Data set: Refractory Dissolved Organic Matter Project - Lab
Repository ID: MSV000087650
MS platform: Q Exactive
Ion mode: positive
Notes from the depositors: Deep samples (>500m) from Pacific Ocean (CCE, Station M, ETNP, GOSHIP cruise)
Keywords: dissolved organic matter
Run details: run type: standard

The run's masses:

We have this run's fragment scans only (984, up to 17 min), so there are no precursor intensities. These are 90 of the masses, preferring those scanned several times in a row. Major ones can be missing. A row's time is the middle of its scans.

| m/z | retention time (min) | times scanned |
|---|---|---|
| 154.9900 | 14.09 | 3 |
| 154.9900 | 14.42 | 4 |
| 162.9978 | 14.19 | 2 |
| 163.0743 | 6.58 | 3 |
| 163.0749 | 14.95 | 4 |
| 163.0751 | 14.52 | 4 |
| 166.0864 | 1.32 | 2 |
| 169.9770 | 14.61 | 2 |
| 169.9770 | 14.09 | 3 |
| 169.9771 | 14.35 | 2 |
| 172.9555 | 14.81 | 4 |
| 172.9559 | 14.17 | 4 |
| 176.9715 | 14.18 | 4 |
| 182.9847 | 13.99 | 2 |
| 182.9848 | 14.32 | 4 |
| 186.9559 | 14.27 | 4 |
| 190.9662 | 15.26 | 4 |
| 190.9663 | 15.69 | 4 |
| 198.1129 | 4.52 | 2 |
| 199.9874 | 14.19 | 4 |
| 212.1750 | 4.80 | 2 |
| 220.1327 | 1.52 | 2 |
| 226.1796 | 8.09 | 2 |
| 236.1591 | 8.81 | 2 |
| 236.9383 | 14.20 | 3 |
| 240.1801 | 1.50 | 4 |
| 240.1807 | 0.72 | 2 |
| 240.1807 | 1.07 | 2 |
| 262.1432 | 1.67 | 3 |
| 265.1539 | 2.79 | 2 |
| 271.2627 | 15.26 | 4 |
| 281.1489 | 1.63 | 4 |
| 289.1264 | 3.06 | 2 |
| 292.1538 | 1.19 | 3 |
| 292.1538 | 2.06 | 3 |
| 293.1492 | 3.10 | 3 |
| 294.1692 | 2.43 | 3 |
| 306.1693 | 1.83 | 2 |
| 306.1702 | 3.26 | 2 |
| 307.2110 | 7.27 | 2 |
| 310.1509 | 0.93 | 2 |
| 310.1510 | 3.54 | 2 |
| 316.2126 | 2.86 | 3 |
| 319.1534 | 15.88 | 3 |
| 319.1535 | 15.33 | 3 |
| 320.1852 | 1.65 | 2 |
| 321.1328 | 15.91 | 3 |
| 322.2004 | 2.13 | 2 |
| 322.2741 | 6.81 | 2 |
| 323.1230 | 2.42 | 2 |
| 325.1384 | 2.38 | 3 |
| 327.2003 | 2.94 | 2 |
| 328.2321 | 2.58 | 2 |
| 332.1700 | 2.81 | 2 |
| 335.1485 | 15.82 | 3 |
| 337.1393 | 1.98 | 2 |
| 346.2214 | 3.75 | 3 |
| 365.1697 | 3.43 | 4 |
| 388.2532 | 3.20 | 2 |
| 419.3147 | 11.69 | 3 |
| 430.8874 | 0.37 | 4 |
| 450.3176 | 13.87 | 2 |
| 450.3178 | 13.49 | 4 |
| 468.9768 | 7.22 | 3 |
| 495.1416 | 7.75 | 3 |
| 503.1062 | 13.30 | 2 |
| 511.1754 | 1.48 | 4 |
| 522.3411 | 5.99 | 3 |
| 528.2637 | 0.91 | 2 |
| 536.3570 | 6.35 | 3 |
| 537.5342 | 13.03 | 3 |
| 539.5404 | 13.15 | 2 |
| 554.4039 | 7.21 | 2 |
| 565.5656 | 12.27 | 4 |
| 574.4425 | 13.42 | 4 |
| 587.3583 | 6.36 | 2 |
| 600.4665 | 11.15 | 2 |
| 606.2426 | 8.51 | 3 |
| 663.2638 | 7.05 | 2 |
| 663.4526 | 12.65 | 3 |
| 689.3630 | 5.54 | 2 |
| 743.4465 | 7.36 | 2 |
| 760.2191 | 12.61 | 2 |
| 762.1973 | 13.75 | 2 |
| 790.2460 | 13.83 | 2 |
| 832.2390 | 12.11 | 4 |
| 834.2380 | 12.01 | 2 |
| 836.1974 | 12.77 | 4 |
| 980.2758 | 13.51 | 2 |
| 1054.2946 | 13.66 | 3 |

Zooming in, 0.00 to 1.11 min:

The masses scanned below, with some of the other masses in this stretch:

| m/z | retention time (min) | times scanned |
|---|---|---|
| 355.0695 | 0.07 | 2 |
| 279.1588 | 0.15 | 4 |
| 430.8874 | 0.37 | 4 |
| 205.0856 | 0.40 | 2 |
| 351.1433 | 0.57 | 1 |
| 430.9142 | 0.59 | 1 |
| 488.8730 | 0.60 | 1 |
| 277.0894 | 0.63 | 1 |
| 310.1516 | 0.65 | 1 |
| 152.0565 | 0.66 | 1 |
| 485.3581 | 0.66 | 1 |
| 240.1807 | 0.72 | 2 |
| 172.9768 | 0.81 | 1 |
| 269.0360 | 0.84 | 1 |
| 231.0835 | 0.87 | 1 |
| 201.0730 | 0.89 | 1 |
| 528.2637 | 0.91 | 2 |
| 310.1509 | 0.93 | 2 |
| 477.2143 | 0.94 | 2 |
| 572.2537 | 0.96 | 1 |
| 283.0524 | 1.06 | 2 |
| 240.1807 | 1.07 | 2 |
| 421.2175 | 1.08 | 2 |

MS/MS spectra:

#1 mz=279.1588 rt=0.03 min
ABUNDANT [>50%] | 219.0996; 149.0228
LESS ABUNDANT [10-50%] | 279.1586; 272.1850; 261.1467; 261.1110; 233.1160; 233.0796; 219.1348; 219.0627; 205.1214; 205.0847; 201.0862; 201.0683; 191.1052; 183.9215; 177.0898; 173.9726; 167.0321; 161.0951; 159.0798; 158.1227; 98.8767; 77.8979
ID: Ion formula C16H23O4+; adduct and structure open.

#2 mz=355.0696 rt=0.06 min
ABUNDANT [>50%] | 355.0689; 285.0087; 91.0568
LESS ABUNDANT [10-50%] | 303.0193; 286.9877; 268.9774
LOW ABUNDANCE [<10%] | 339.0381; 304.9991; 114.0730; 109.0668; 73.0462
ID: Reads as siloxane background ion. A better scan would help confirm this. Confidence 0.93.

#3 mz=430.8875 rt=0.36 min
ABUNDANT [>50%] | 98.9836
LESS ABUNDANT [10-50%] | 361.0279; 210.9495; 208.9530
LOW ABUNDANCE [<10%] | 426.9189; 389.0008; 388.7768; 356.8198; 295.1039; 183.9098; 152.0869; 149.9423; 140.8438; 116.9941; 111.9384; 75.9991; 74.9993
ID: Reads as inorganic or metal-containing ion. Confidence 0.80.

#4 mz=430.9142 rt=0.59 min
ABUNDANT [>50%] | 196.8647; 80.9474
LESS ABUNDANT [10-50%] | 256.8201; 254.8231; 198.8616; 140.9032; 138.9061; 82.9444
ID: Reads as salt cluster ion. Confidence 0.80.

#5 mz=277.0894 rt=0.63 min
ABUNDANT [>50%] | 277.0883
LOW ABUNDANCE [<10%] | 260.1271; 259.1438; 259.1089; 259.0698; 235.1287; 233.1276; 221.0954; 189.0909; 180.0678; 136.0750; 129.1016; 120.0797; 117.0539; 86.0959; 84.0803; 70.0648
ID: Small ions: 129.1016 C6H13N2O+, 117.0539 C5H9O3+, 86.0959 C5H12N+, 84.0803 C5H10N+, 70.0648 C4H8N+. Often a marker: 86.0959 (leucine or isoleucine immonium), 84.0803 (lysine or pipecolate immonium), 70.0648 (proline immonium); isomers are possible.

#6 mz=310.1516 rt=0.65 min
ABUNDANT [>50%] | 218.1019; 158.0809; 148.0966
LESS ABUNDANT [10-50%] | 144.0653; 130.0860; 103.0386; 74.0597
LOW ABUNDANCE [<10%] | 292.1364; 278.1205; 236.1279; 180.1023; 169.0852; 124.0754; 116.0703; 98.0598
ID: Small ions: 158.0809 C7H12NO3+, 148.0966 C6H14NO3+, 144.0653 C6H10NO3+, 130.0860 C6H12NO2+, 103.0386 C4H7O3+.

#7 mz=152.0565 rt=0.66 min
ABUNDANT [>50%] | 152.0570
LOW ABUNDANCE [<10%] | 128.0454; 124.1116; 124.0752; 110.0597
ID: Tentative composition C5H6N5O+. This spectrum alone may not be enough to confirm it.

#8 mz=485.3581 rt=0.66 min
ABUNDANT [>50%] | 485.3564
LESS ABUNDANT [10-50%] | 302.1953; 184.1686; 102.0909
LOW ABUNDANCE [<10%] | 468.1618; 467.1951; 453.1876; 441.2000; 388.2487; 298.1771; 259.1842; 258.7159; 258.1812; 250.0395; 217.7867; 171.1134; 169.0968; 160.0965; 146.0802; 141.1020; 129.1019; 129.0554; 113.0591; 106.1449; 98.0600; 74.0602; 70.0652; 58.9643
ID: Tentative composition C26H49N2O6+. Confidence 0.60.
Structure candidates for C26H48N2O6 [M+H]+, most likely first:
CC1(C)CC(OC(=O)CCC(=O)OC2CC(C)(C)N(CCO)C(C)(C)C2)CC(C)(C)N1CCO: 18%
CCON1C(C)(C)CC(OC(=O)CCC(=O)OC2CC(C)(C)N(OCC)C(C)(C)C2)CC1(C)C: 7%
CC(O)N1C(C)(C)CC(OC(=O)CCC(=O)OC2CC(C)(C)N(C(C)O)C(C)(C)C2)CC1(C)C: 5%
something else: 70%

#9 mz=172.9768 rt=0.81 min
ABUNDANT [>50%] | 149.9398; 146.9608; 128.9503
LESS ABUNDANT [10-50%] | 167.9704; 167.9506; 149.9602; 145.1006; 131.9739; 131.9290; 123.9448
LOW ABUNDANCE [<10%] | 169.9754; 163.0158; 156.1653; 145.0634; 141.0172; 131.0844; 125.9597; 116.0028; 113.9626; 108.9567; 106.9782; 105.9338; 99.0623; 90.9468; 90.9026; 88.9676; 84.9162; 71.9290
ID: Reads as inorganic or metal-containing ion. Confidence 0.80.

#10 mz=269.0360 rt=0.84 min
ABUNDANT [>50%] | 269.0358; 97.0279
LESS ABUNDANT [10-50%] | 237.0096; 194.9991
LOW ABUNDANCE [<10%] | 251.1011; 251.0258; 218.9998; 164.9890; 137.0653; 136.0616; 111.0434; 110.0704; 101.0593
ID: Mass differences fit CH4O to 237.0096.

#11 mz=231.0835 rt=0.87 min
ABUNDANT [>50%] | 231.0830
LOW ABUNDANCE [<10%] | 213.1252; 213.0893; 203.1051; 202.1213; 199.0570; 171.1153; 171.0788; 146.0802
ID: Tentative composition C8H16NaO6+. This spectrum alone may not be enough to confirm it.

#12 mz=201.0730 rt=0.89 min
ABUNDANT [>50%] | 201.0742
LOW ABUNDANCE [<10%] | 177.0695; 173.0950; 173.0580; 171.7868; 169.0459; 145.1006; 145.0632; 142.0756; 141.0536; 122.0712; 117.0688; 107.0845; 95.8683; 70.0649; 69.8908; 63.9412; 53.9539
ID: Mass differences fit CH4O to 169.0459. Small ions: 117.0688 C9H9+, 70.0649 C4H8N+.

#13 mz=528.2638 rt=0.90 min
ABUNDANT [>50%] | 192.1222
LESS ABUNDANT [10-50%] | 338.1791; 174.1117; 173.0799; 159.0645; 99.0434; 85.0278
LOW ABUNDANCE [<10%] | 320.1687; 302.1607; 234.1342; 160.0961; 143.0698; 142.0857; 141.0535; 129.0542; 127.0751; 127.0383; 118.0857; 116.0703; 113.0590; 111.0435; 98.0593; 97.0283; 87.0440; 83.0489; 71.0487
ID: C22H42NO13+; most likely C22H41NO13 as [M+H]+. No structure assigned. Confidence 0.94. Likely class: Organooxygen compounds.

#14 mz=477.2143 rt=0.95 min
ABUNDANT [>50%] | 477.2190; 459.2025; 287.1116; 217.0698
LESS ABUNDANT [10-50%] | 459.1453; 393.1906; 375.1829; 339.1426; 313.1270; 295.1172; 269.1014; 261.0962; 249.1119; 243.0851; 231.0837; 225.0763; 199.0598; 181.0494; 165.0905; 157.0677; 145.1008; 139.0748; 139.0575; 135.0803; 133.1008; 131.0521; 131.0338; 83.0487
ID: Ranked ion formulas (unconfirmed): C22H37O9S+, score 0.12. Mass differences fit H2O to 459.2025. Small ions: 165.0905 C10H13O2+, 145.1008 C11H13+, 135.0803 C9H11O+, 133.1008 C10H13+, 83.0487 C5H7O+.

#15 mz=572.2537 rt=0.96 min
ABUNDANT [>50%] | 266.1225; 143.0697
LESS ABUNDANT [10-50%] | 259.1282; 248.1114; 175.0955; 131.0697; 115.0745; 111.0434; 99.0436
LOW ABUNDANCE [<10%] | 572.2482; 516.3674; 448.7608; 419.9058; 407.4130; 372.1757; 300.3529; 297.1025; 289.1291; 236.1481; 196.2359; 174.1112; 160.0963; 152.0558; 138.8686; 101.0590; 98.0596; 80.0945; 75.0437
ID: Tentative composition C23H42NO15+. Confidence 0.67.

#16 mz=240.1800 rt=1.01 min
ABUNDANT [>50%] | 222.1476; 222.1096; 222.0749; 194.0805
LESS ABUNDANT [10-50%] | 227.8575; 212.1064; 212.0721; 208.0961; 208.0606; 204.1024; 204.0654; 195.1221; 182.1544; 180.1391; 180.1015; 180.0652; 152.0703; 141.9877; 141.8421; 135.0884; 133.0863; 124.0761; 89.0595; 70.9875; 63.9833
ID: Ion formula C10H26NO5+; adduct and structure open. A better scan would help confirm this.

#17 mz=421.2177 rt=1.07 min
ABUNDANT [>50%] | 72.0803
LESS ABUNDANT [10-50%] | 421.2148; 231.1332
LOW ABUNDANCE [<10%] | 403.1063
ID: Ranked ion formulas (unconfirmed): C18H33N2O9+, score 0.31; C19H37N2O4S2+, score 0.10. Small ions: 72.0803 C4H10N+.

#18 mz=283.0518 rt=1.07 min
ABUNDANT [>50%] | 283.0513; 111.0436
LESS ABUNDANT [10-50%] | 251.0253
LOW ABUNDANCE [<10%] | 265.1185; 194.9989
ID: Ranked ion formulas (unconfirmed): C7H15N4O4S2+, score 0.36. Mass differences fit CH4O to 251.0253.

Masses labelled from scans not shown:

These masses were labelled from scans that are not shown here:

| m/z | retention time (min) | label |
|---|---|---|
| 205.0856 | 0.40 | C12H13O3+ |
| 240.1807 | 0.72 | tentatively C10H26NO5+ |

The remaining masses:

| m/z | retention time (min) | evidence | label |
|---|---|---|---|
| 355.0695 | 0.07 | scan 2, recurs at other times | probably a siloxane background ion (perhaps background, or a peak's tail) |
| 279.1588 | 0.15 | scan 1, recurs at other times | probably C16H23O4+ (perhaps background, or a peak's tail) |
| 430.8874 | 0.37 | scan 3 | probably an inorganic or metal-containing ion |
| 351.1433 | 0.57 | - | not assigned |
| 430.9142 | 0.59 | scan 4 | probably a salt cluster ion |
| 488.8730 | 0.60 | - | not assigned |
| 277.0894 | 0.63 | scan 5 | not assigned |
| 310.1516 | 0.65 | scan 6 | not assigned |
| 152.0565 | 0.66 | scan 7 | tentatively C5H6N5O+ |
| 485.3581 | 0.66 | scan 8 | tentatively C26H49N2O6+ |
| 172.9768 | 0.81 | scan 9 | probably an inorganic or metal-containing ion |
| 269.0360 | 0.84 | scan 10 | not assigned |
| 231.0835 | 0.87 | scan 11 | tentatively C8H16NaO6+ |
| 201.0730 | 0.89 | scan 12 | not assigned |
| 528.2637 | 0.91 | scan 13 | probably C22H41NO13 [M+H]+ |
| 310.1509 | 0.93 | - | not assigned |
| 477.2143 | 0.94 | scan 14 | not assigned |
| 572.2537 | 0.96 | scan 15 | tentatively C23H42NO15+ |
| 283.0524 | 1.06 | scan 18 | not assigned |
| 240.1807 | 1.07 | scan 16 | probably C10H26NO5+ |
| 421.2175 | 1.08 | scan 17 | not assigned |